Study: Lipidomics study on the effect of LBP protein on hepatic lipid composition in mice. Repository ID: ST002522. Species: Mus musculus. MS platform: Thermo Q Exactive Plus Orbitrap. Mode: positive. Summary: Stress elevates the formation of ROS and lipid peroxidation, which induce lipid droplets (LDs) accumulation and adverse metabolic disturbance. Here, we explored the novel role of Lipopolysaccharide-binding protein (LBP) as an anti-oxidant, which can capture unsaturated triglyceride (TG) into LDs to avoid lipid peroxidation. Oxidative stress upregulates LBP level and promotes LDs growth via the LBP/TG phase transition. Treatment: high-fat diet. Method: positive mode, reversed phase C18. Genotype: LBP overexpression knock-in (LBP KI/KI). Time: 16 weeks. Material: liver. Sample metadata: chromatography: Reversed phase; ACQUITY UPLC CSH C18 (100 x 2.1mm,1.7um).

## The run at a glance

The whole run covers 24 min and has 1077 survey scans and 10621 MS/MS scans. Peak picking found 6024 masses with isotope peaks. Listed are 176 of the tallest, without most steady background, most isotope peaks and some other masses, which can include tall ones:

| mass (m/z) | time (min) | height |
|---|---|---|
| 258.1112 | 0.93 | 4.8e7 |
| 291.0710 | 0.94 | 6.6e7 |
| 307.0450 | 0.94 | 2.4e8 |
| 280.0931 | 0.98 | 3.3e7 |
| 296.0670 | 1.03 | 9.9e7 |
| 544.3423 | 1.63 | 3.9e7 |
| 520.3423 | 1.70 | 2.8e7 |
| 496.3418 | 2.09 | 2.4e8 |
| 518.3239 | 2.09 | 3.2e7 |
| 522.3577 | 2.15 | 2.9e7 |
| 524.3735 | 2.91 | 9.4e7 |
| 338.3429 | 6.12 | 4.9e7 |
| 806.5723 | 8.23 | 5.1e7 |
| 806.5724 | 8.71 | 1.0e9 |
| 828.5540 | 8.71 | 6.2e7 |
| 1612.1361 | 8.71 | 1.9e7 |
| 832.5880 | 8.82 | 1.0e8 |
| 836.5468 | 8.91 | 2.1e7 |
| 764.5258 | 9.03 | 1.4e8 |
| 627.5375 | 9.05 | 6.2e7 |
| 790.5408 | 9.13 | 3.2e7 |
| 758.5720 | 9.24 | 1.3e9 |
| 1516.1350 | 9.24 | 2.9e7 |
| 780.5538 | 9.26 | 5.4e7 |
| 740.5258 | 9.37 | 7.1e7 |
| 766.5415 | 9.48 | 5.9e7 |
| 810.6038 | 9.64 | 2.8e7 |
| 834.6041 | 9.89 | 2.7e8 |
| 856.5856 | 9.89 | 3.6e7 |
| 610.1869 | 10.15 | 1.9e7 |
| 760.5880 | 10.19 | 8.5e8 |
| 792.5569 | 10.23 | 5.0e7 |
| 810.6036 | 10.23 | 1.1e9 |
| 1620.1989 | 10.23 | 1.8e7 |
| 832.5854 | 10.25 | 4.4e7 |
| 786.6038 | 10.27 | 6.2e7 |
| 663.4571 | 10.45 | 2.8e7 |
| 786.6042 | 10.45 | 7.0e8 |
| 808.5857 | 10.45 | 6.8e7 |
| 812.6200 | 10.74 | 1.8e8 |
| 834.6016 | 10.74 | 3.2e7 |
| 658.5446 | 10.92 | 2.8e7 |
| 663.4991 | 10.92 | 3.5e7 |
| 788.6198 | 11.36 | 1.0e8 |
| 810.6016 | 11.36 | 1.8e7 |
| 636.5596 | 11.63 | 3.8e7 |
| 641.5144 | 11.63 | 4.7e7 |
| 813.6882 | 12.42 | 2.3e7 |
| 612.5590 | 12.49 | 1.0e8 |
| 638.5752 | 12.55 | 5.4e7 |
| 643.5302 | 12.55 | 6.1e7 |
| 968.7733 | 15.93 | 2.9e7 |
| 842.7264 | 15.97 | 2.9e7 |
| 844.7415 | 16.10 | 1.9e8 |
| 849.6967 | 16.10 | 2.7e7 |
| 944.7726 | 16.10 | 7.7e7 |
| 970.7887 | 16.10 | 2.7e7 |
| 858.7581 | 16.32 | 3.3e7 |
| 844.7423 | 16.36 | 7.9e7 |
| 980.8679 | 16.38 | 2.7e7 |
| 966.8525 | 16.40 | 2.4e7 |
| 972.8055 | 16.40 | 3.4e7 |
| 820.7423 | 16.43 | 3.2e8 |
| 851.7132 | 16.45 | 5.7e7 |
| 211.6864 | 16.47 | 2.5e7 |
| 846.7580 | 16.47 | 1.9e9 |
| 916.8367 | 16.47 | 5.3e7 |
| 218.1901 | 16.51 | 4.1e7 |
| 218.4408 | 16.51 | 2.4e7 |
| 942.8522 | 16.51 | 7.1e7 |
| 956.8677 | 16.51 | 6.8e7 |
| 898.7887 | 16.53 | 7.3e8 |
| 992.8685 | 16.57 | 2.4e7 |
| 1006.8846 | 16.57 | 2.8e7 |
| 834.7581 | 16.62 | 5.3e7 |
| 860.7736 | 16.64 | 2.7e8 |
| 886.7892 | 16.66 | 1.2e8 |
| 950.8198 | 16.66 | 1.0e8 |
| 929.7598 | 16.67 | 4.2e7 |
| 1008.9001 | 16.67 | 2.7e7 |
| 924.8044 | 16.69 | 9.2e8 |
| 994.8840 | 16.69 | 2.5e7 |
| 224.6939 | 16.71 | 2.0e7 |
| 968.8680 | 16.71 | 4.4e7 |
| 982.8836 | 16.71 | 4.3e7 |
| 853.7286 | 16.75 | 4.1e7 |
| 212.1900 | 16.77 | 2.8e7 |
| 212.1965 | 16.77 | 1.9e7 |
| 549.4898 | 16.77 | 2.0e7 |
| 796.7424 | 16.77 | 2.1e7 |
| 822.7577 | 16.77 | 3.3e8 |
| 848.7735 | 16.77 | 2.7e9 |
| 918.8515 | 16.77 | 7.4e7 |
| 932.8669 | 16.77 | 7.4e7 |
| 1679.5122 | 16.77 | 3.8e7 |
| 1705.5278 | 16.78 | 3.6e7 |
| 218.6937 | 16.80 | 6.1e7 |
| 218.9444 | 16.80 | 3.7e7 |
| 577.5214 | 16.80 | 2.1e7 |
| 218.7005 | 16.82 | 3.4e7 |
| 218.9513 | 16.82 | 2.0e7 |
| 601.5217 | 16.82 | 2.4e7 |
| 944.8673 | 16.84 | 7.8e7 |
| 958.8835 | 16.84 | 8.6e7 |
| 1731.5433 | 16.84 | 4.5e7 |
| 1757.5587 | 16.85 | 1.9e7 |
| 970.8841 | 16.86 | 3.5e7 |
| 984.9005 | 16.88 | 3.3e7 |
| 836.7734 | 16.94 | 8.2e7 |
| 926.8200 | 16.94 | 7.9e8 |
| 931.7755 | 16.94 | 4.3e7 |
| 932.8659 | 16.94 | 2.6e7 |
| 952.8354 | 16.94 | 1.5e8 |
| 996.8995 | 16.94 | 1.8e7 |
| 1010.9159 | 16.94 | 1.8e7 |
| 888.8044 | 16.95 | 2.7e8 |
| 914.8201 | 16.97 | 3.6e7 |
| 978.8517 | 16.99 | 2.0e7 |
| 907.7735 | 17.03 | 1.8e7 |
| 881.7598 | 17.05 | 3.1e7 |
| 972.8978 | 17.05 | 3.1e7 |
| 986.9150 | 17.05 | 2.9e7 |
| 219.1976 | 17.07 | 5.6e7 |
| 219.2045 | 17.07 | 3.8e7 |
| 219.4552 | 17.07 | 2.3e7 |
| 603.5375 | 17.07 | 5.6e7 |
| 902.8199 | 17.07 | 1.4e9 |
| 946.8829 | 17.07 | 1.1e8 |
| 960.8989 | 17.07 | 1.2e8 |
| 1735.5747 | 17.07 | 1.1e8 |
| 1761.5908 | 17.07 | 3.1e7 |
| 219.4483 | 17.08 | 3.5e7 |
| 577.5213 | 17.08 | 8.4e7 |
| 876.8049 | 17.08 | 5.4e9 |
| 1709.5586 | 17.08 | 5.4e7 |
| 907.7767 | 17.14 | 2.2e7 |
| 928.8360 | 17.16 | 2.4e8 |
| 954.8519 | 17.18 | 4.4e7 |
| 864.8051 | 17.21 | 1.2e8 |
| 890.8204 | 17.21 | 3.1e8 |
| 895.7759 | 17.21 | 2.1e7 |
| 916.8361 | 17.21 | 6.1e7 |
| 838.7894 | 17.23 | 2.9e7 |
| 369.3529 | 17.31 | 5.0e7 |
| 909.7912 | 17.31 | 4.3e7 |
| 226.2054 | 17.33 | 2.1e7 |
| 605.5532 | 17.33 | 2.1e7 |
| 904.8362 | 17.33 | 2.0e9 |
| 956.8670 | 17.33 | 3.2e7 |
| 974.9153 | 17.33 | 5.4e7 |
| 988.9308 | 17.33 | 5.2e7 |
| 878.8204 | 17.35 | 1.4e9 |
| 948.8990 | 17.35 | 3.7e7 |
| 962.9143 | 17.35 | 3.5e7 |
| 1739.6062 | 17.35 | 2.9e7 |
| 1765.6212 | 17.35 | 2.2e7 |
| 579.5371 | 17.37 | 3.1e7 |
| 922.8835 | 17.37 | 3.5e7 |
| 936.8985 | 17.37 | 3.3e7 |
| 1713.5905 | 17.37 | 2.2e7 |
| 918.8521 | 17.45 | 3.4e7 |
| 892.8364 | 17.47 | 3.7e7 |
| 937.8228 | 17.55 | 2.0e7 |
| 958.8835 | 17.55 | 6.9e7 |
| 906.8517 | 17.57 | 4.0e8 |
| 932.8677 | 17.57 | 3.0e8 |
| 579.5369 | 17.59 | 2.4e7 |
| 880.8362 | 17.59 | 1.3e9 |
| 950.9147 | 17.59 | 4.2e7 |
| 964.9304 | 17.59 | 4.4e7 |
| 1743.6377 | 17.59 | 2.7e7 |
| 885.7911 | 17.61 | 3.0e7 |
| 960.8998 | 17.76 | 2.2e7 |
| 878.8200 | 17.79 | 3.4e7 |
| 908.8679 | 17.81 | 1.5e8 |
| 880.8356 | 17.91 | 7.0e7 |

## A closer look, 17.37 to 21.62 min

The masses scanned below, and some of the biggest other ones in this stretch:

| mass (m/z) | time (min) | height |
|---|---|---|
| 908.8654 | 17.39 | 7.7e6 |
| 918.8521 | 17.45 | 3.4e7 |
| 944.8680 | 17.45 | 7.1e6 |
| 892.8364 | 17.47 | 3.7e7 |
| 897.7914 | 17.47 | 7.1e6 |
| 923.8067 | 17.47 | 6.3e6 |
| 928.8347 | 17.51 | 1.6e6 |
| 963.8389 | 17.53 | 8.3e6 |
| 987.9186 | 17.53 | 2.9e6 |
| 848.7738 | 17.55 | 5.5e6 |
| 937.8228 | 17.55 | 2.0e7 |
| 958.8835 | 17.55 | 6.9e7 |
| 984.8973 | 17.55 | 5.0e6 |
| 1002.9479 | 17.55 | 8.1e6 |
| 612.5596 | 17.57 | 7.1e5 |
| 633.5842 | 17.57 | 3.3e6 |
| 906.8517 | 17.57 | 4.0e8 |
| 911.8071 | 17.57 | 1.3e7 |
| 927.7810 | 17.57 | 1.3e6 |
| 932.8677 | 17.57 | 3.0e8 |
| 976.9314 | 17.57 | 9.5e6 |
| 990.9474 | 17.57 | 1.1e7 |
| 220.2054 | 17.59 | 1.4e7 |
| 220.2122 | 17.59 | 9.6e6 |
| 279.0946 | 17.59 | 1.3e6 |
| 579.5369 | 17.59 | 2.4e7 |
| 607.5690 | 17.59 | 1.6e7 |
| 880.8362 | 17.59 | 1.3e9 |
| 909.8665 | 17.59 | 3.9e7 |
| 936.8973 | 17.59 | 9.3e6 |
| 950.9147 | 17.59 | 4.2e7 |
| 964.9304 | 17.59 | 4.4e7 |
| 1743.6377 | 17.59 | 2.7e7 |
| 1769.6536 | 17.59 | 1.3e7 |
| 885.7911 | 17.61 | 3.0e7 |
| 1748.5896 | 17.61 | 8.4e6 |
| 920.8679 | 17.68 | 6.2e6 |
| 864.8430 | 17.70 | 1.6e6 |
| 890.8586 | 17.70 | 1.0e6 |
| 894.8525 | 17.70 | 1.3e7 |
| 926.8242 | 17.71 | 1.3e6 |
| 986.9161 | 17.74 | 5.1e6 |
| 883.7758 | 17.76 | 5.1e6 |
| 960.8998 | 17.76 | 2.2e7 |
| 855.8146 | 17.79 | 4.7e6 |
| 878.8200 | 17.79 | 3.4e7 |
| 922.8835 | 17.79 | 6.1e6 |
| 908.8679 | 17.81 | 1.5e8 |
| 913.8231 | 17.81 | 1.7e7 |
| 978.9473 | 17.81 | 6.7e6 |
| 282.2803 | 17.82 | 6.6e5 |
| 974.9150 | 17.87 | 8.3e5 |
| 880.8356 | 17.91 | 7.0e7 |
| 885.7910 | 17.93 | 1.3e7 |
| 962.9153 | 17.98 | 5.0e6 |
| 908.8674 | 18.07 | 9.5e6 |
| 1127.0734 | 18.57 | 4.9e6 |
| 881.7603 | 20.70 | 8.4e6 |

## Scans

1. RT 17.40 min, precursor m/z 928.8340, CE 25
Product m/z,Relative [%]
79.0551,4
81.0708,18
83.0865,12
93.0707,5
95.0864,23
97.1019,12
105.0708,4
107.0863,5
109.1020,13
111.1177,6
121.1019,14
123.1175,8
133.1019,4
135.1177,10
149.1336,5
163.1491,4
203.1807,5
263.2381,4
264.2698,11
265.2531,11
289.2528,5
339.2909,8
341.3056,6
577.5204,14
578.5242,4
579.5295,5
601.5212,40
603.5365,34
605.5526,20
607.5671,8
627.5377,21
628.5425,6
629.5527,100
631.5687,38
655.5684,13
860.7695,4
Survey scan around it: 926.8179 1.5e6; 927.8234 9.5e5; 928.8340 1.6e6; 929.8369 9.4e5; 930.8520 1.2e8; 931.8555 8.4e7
Ion formula C59H110NO6+; adduct and structure open.

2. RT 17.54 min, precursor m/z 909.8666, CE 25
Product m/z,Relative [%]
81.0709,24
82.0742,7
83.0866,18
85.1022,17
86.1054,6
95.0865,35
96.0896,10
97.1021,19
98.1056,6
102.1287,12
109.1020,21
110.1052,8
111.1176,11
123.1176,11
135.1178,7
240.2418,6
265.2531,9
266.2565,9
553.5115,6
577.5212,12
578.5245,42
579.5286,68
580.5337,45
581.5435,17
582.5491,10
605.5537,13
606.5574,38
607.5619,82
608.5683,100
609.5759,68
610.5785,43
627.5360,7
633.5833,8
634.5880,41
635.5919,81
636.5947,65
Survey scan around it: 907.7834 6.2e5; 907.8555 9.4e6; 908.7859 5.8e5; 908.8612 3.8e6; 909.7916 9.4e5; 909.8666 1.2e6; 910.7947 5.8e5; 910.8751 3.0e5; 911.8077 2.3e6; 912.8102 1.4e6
Ion formula C56H113N2O6+; adduct and structure open. This ion alone may not settle the call.
Annotated peaks: 633.5833 C36H77N2O6+ | 627.5360 C36H71N2O6+ | 608.5683 C38H74NO4+ | 605.5537 C34H73N2O6+ | 582.5491 C36H72NO4+ | 580.5337 C36H70NO4+ | 577.5212 C32H69N2O6+ | 135.1178 C10H15+ | 123.1176 C9H15+ | 111.1176 C8H15+ | 109.1020 C8H13+ | 102.1287 C6H16N+ | 97.1021 C7H13+ | 95.0865 C7H11+ | 85.1022 C6H13+ | 83.0866 C6H11+ | 81.0709 C6H9+

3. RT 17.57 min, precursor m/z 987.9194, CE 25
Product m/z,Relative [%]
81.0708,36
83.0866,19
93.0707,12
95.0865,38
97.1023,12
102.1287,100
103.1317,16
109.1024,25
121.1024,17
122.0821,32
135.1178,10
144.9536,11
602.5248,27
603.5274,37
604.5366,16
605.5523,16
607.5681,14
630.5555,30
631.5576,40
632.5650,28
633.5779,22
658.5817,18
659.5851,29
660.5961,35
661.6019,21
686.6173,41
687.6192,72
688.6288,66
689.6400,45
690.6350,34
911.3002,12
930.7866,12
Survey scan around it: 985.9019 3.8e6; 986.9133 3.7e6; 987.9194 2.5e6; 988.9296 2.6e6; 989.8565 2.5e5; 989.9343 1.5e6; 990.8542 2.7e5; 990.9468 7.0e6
Ion formula C63H120NO6+; adduct and structure open. Likely class: Glycerolipids. The selected precursor is its M+1 isotope peak.

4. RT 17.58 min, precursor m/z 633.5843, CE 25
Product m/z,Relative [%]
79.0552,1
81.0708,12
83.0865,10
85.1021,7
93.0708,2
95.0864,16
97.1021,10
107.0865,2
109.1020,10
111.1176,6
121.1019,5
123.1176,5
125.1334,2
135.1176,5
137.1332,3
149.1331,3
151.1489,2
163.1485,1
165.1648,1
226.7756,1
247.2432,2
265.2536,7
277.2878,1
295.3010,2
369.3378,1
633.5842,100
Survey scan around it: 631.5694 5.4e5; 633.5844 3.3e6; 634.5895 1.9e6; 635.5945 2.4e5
Ion formula C41H77O4+; adduct and structure open. Likely class: Glycerolipids.
Annotated peaks: 633.5842 precursor | 295.3010 C20H39O+ | 247.2432 C18H31+ | 165.1648 C12H21+ | 163.1485 C12H19+ | 151.1489 C11H19+ | 149.1331 C11H17+ | 137.1332 C10H17+ | 135.1176 C10H15+ | 125.1334 C9H17+ | 123.1176 C9H15+ | 111.1176 C8H15+ | 109.1020 C8H13+ | 107.0865 C8H11+ | 97.1021 C7H13+ | 95.0864 C7H11+ | 93.0708 C7H9+ | 85.1021 C6H13+ | 83.0865 C6H11+ | 81.0708 C6H9+ | 79.0552 C6H7+

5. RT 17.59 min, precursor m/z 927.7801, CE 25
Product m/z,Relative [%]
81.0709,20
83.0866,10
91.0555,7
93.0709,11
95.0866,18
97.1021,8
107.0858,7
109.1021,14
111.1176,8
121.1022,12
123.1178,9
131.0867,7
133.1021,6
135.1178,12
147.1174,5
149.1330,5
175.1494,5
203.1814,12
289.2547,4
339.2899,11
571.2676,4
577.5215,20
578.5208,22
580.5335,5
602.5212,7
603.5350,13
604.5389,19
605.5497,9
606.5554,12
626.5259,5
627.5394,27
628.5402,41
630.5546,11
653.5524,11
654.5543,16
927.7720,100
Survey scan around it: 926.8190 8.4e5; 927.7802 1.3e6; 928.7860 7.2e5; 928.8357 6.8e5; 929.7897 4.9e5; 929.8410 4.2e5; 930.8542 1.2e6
Fragments with one fitting formula: 135.1178 C10H15+, 133.1021 C10H13+, 131.0867 C10H11+, 123.1178 C9H15+, 111.1176 C8H15+, 109.1021 C8H13+, 97.1021 C7H13+, 95.0866 C7H11+, 93.0709 C7H9+, 91.0555 C7H7+, 83.0866 C6H11+, 81.0709 C6H9+. Formula: undetermined. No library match.

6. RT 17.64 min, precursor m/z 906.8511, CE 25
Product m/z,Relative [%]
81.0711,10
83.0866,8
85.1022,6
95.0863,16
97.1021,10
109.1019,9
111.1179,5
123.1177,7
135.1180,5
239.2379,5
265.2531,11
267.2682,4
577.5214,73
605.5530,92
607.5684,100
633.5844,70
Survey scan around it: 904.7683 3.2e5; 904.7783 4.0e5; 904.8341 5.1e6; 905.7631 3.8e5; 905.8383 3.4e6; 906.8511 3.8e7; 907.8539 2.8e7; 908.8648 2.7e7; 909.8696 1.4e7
triacylglycerol; TG 54:1; C57H108O6; [M+NH4]+.
Annotated peaks: 633.5844 C41H77O4+ | 605.5530 C39H73O4+ | 135.1180 C10H15+ | 123.1177 C9H15+ | 111.1179 C8H15+ | 109.1019 C8H13+ | 97.1021 C7H13+ | 95.0863 C7H11+ | 85.1022 C6H13+ | 83.0866 C6H11+ | 81.0711 C6H9+

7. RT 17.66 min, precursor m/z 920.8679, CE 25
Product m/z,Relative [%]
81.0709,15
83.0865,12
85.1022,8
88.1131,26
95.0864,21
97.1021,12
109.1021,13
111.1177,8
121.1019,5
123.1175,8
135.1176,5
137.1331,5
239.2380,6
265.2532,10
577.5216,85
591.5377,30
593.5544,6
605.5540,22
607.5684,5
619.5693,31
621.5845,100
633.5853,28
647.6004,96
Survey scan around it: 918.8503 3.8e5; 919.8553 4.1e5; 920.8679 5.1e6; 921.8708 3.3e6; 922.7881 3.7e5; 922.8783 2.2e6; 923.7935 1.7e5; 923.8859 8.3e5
Ion formula C58H114NO6+; adduct and structure open.
Annotated peaks: 647.6004 C42H79O4+ | 633.5853 C41H77O4+ | 621.5845 C40H77O4+ | 619.5693 C40H75O4+ | 605.5540 C39H73O4+ | 593.5544 C38H73O4+ | 591.5377 C38H71O4+ | 577.5216 C37H69O4+ | 239.2380 C16H31O+ | 137.1331 C10H17+ | 135.1176 C10H15+ | 123.1175 C9H15+ | 111.1177 C8H15+ | 109.1021 C8H13+ | 97.1021 C7H13+ | 95.0864 C7H11+ | 85.1022 C6H13+ | 83.0865 C6H11+ | 81.0709 C6H9+

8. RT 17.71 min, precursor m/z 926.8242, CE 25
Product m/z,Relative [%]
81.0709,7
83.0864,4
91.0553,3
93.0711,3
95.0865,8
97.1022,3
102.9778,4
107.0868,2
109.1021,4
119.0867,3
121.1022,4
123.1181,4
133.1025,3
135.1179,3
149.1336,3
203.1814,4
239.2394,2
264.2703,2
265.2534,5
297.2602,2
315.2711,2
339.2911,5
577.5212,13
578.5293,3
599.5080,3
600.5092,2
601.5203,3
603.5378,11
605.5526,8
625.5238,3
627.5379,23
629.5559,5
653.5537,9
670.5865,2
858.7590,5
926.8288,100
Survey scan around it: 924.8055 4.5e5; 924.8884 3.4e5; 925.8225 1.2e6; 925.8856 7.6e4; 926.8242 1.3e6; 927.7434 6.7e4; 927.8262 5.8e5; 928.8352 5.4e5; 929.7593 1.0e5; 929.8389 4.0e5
Ion formula C59H108NO6+; adduct and structure open. Likely class: Glycerolipids.
Annotated peaks: 926.8288 precursor | 858.7590 C54H100NO6+ loss of C5H8 | 653.5537 C43H73O4+ | 629.5559 C41H73O4+ | 627.5379 C41H71O4+ | 625.5238 C41H69O4+ | 603.5378 C39H71O4+ | 599.5080 C39H67O4+ | 339.2911 C21H39O3+ | 315.2711 C22H35O+ | 297.2602 C22H33+ | 264.2703 C18H34N+ | 239.2394 C16H31O+ | 203.1814 C15H23+ | 149.1336 C11H17+ | 135.1179 C10H15+ | 133.1025 C10H13+ | 123.1181 C9H15+ | 119.0867 C9H11+ | 109.1021 C8H13+ | 107.0868 C8H11+ | 97.1022 C7H13+ | 95.0865 C7H11+ | 93.0711 C7H9+ | 91.0553 C7H7+ | 83.0864 C6H11+ | 81.0709 C6H9+

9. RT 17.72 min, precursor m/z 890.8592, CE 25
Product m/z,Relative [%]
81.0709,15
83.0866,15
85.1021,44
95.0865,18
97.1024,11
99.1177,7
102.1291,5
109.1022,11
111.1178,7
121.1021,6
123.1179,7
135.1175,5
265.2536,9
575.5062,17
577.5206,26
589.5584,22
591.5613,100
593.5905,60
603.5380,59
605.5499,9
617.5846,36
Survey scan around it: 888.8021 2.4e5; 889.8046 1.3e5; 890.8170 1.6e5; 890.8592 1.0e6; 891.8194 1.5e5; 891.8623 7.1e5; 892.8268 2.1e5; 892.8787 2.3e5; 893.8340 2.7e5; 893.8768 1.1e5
Ion formula C57H112NO5+; adduct and structure open.
Annotated peaks: 593.5905 C39H77O3+ | 589.5584 C39H73O3+ | 135.1175 C10H15+ | 123.1179 C9H15+ | 111.1178 C8H15+ | 109.1022 C8H13+ | 99.1177 C7H15+ | 97.1024 C7H13+ | 95.0865 C7H11+ | 85.1021 C6H13+ | 83.0866 C6H11+ | 81.0709 C6H9+

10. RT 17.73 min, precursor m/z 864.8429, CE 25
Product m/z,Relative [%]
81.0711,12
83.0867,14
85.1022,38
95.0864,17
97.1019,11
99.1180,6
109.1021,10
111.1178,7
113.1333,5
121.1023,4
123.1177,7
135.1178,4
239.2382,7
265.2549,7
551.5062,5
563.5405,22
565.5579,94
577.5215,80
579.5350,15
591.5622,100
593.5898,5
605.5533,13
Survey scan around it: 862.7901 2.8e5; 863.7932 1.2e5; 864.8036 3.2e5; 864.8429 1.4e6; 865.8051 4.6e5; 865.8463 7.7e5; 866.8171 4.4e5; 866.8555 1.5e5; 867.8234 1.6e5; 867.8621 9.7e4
Ion formula probably C55H110NO5+.
Annotated peaks: 593.5898 C39H77O3+ | 565.5579 C37H73O3+ | 551.5062 C35H67O4+ | 265.2549 C18H33O+ | 239.2382 C16H31O+ | 135.1178 C10H15+ | 123.1177 C9H15+ | 113.1333 C8H17+ | 111.1178 C8H15+ | 109.1021 C8H13+ | 99.1180 C7H15+ | 97.1019 C7H13+ | 95.0864 C7H11+ | 85.1022 C6H13+ | 83.0867 C6H11+ | 81.0711 C6H9+

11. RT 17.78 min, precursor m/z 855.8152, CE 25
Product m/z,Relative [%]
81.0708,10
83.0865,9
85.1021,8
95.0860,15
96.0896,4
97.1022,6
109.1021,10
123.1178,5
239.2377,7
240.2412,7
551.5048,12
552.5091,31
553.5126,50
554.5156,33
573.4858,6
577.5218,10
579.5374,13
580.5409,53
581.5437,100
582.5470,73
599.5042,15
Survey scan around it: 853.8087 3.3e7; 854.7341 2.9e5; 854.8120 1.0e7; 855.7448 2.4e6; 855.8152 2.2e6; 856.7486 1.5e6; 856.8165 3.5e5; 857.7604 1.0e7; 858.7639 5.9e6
Fragments with one fitting formula: 123.1178 C9H15+, 109.1021 C8H13+, 97.1022 C7H13+, 95.0860 C7H11+, 85.1021 C6H13+, 83.0865 C6H11+, 81.0708 C6H9+. Formula: undetermined. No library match. The spectrum may be mixed.

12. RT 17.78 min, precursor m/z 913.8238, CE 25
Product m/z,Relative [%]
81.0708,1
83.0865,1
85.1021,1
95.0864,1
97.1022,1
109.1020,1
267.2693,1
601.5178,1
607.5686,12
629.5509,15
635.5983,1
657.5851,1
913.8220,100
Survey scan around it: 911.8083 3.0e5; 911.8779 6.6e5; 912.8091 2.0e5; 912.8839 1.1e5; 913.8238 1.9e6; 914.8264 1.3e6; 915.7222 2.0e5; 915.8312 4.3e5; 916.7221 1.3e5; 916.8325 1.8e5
Ion formula probably C57H110NaO6+.
Annotated peaks: 913.8220 precursor | 657.5851 C41H78NaO4+ | 635.5983 C39H80NaO4+ | 629.5509 C39H74NaO4+ | 607.5686 C37H76NaO4+ | 109.1020 C8H13+ | 97.1022 C7H13+ | 95.0864 C7H11+ | 85.1021 C6H13+ | 83.0865 C6H11+ | 81.0708 C6H9+

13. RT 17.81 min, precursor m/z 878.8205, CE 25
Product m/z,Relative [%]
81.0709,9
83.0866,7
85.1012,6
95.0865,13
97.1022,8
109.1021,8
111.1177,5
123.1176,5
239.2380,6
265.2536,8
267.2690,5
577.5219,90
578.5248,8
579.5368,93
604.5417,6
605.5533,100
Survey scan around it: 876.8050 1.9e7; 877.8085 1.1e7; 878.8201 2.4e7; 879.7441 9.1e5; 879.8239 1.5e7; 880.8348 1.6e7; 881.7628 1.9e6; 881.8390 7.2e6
Lipid: TG 52:1 (C55H104O6, [M+NH4]+). Only the total of carbons and double bonds is known.
Annotated peaks: 605.5533 C39H73O4+ | 577.5219 C37H69O4+ | 239.2380 C16H31O+ | 123.1176 C9H15+ | 111.1177 C8H15+ | 109.1021 C8H13+ | 97.1022 C7H13+ | 95.0865 C7H11+ | 85.1012 C6H13+ | 83.0866 C6H11+ | 81.0709 C6H9+

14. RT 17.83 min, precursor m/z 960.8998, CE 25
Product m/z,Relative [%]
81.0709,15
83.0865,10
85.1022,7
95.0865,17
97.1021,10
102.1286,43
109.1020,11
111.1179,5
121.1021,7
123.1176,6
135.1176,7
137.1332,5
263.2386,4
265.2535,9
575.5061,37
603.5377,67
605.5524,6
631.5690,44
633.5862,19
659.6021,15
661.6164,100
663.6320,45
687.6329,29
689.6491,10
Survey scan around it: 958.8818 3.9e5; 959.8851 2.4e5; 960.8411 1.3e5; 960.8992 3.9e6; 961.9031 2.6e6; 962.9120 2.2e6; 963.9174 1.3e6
Ion formula C61H118NO6+; adduct and structure open.
Annotated peaks: 689.6491 C45H85O4+ | 687.6329 C45H83O4+ | 663.6320 C43H83O4+ | 661.6164 C43H81O4+ | 659.6021 C43H79O4+ | 633.5862 C41H77O4+ | 631.5690 C41H75O4+ | 603.5377 C39H71O4+ | 575.5061 C37H67O4+ | 263.2386 C18H31O+ | 137.1332 C10H17+ | 135.1176 C10H15+ | 123.1176 C9H15+ | 111.1179 C8H15+ | 109.1020 C8H13+ | 97.1021 C7H13+ | 95.0865 C7H11+ | 85.1022 C6H13+ | 83.0865 C6H11+ | 81.0709 C6H9+

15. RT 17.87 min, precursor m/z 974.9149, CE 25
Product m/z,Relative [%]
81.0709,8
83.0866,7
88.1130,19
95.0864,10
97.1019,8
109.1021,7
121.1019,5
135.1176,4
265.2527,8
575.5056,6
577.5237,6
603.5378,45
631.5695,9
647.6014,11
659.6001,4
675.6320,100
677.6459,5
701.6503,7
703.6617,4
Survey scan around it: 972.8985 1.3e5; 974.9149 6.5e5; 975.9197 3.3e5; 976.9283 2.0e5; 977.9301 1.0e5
Ion formula C62H120NO6+; adduct and structure open. Likely class: Glycerolipids.
Annotated peaks: 701.6503 C46H85O4+ | 675.6320 C44H83O4+ | 647.6014 C42H79O4+ | 631.5695 C41H75O4+ | 603.5378 C39H71O4+ | 577.5237 C37H69O4+ | 135.1176 C10H15+ | 109.1021 C8H13+ | 97.1019 C7H13+ | 95.0864 C7H11+ | 83.0866 C6H11+ | 81.0709 C6H9+

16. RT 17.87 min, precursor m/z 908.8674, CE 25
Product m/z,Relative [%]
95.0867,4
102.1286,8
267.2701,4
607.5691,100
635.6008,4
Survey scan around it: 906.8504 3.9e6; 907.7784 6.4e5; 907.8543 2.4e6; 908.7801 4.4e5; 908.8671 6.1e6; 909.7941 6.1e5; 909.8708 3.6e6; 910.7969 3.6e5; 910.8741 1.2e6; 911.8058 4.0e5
[M+NH4]+ of TG 54:0, C57H110O6 (rule-based lipid annotation). Only the total of carbons and double bonds is known.
Annotated peaks: 635.6008 C41H79O4+ | 607.5691 C39H75O4+ | 267.2701 C18H35O+ | 102.1286 C6H16N+ | 95.0867 C7H11+

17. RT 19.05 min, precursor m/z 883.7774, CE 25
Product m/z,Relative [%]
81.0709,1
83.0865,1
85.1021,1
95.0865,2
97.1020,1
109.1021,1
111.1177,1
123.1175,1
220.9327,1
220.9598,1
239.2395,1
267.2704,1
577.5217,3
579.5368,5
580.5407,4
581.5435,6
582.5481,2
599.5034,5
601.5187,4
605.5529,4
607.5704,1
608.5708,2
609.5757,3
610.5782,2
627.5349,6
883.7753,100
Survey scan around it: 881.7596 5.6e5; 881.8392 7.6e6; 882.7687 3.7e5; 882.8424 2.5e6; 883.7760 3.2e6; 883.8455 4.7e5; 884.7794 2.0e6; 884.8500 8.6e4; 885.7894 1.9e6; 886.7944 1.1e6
This mass peaks at the same time as that of scan 13, and the two masses fit one molecule, C55H104O6, as [M+NH4]+ there and [M+Na]+ here. So this ion is probably C55H104NaO6+.

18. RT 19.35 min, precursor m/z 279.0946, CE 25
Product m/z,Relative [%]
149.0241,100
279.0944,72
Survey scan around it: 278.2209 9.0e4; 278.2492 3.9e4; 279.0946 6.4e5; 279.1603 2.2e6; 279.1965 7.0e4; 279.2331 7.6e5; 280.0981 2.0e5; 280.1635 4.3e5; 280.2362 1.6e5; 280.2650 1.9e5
Ion formula C18H16OP+; adduct and structure open. A better scan would help confirm this. Much of the strong signal is not assigned to this ion. The spectrum may be mixed.

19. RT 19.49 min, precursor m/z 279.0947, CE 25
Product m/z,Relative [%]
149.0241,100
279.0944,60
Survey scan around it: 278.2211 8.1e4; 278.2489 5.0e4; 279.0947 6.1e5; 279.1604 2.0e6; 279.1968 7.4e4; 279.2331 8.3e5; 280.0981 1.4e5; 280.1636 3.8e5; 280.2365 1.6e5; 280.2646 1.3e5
Ion formula C18H16OP+; adduct and structure open. A better scan would help confirm this. Much of the strong signal is not assigned to this ion. The spectrum may be mixed.

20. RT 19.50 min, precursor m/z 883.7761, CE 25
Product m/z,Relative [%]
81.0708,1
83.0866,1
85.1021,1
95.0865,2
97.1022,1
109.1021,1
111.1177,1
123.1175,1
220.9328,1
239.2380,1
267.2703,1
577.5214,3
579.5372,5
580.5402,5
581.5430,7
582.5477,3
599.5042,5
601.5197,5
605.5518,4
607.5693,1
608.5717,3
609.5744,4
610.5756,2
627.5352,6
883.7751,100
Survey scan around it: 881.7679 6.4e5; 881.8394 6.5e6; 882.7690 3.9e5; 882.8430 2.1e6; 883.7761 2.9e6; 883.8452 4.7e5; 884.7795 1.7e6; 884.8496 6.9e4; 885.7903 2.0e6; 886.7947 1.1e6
This mass peaks at the same time as that of scan 13, and together they fit one molecule, C55H104O6, as [M+NH4]+ there and [M+Na]+ here. So this ion is probably C55H104NaO6+.
Annotated peaks: 883.7751 precursor | 627.5352 C39H72NaO4+ | 605.5518 C37H74NaO4+ | 601.5197 C37H70NaO4+ | 599.5042 C37H68NaO4+ | 579.5372 C35H72NaO4+ | 577.5214 C35H70NaO4+ | 267.2703 C18H35O+ | 239.2380 C16H31O+ | 123.1175 C9H15+ | 111.1177 C8H15+ | 109.1021 C8H13+ | 97.1022 C7H13+ | 95.0865 C7H11+ | 85.1021 C6H13+ | 83.0866 C6H11+ | 81.0708 C6H9+

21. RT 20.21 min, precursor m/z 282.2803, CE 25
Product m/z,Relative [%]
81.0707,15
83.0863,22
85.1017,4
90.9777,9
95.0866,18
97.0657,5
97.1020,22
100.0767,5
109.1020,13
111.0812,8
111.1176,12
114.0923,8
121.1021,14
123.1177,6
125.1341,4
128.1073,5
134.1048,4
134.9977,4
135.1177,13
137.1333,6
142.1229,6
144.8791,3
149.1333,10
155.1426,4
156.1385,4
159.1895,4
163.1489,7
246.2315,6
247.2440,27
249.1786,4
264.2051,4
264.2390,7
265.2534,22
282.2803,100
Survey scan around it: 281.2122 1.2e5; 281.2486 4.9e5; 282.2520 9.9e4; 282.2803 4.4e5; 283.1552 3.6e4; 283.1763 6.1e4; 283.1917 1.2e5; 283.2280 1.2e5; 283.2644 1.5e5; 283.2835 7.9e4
Ion formula C18H36NO+; adduct and structure open. Likely class: Fatty Acyls.
Annotated peaks: 282.2803 precursor | 247.2440 C18H31+ loss of H2O + NH3 | 149.1333 C11H17+ | 142.1229 C8H16NO+ | 137.1333 C10H17+ | 135.1177 C10H15+ | 128.1073 C7H14NO+ | 125.1341 C9H17+ | 123.1177 C9H15+ | 114.0923 C6H12NO+ | 111.1176 C8H15+ | 111.0812 C7H11O+ | 109.1020 C8H13+ | 100.0767 C5H10NO+ | 97.1020 C7H13+ | 97.0657 C6H9O+ | 95.0866 C7H11+ | 85.1017 C6H13+ | 83.0863 C6H11+ | 81.0707 C6H9+

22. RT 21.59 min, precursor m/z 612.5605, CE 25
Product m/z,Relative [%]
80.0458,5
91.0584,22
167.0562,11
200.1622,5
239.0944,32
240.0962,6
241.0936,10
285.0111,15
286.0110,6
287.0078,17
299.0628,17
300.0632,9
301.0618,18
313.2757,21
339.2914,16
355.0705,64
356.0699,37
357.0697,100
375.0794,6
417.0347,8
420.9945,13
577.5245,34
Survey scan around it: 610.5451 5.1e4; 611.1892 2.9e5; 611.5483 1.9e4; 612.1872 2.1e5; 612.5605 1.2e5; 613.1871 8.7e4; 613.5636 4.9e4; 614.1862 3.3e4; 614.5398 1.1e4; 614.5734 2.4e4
Ion formula C37H74NO5+; adduct and structure open. Much of the strong signal is not assigned to this ion. The spectrum may be mixed.

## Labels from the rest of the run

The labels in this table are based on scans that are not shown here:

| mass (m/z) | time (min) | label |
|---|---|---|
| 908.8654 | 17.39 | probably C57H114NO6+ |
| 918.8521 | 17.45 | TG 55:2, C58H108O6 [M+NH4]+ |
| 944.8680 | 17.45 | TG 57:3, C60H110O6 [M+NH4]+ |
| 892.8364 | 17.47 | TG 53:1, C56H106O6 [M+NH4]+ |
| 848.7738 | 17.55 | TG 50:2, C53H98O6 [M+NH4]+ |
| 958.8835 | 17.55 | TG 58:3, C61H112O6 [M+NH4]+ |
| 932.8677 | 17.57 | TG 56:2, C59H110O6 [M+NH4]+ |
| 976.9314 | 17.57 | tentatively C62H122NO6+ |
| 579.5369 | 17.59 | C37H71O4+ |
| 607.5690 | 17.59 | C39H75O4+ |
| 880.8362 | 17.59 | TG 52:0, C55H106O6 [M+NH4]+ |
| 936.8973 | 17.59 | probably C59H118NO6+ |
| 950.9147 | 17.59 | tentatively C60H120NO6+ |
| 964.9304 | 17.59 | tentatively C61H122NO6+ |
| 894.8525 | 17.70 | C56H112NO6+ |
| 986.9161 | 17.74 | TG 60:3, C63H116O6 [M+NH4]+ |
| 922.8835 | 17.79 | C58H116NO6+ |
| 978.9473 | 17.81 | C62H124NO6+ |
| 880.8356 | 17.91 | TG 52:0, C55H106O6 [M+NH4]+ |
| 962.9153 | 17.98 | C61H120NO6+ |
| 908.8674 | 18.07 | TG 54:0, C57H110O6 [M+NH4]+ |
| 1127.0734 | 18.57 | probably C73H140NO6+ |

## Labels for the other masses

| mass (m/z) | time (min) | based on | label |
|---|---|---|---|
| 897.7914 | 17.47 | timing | probably [M+Na]+ of the molecule that gives 892.8364 (TG 53:1) |
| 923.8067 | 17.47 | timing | probably [M+Na]+ of the molecule that gives 918.8521 (TG 55:2) |
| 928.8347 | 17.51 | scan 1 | probably C59H110NO6+ |
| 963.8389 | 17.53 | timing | probably [M+Na]+ of the molecule that gives 958.8835 (TG 58:3) |
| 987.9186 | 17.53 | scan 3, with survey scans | probably an isotope peak of 986.9138 |
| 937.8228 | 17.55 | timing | probably [M+Na]+ of the molecule that gives 932.8677 (TG 56:2) |
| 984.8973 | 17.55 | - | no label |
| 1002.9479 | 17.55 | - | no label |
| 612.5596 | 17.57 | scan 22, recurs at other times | probably C37H74NO5+ (the spectrum may be mixed) (perhaps background, or a peak's tail) |
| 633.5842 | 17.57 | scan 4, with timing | C41H77O4+, probably an in-source fragment of the molecule that gives 906.8517 (TG 54:1) |
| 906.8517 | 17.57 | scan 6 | TG 54:1, C57H108O6 [M+NH4]+ |
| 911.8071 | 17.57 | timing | probably [M+Na]+ of the molecule that gives 906.8517 (TG 54:1) |
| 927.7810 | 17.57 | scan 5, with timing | probably [M+K]+ of the molecule that gives 906.8517 (TG 54:1) |
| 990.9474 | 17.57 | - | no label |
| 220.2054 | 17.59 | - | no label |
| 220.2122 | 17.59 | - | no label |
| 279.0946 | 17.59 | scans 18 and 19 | probably C18H16OP+ (the spectrum may be mixed) |
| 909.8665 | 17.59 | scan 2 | probably C56H113N2O6+ |
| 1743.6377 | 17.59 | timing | probably [2M+NH4]+ of the molecule that gives 880.8362 (TG 52:0) |
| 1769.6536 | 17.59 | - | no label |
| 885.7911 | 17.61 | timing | probably [M+Na]+ of the molecule that gives 880.8362 (TG 52:0) |
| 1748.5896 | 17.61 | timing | probably [2M+Na]+ of the molecule that gives 880.8362 (TG 52:0) |
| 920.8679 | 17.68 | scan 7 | C58H114NO6+ |
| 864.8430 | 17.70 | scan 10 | tentatively C55H110NO5+ |
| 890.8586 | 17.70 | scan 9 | C57H112NO5+ |
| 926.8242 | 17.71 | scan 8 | C59H108NO6+ |
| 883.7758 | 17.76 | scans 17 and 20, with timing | probably [M+Na]+ of the molecule that gives 878.8200 (TG 52:1) |
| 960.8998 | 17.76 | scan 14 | C61H118NO6+ |
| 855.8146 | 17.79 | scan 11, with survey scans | probably an isotope peak of 852.8051 |
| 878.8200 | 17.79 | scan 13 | TG 52:1, C55H104O6 [M+NH4]+ |
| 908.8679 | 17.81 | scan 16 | TG 54:0, C57H110O6 [M+NH4]+ |
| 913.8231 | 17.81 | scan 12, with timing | probably [M+Na]+ of the molecule that gives 908.8679 (TG 54:0) |
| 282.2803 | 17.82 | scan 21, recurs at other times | C18H36NO+ (perhaps background, or a peak's tail) |
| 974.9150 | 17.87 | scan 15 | C62H120NO6+ |
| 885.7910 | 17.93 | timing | probably [M+Na]+ of the molecule that gives 880.8356 (TG 52:0) |
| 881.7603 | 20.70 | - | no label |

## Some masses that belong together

- At 17.45 min, 2 masses probably come from one molecule, TG 55:2 (C58H108O6): 918.8521 [M+NH4]+ and 923.8067 [M+Na]+.
- At 17.47 min, 2 masses probably come from one molecule, TG 53:1 (C56H106O6): 892.8364 [M+NH4]+ and 897.7914 [M+Na]+.
- At 17.55 min, 2 masses probably come from one molecule, TG 58:3 (C61H112O6): 958.8835 [M+NH4]+ and 963.8389 [M+Na]+.
- At 17.57 min, 4 masses probably come from one molecule, TG 54:1 (C57H108O6): 906.8517 [M+NH4]+, 911.8071 [M+Na]+, 927.7810 [M+K]+ and 633.5842 fragment.
- At 17.57 min, 2 masses probably come from one molecule, TG 56:2 (C59H110O6): 932.8677 [M+NH4]+ and 937.8228 [M+Na]+.
- At 17.59 min, 4 masses probably come from one molecule, TG 52:0 (C55H106O6): 880.8362 [M+NH4]+, 885.7911 [M+Na]+, 1748.5896 [2M+Na]+ and 1743.6377 [2M+NH4]+.
- At 17.79 min, 2 masses probably come from one molecule, TG 52:1 (C55H104O6): 878.8200 [M+NH4]+ and 883.7758 [M+Na]+.
- At 17.81 min, 2 masses probably come from one molecule, TG 54:0 (C57H110O6): 908.8679 [M+NH4]+ and 913.8231 [M+Na]+.
- At 17.91 min, 2 masses probably come from one molecule, TG 52:0 (C55H106O6): 880.8356 [M+NH4]+ and 885.7910 [M+Na]+.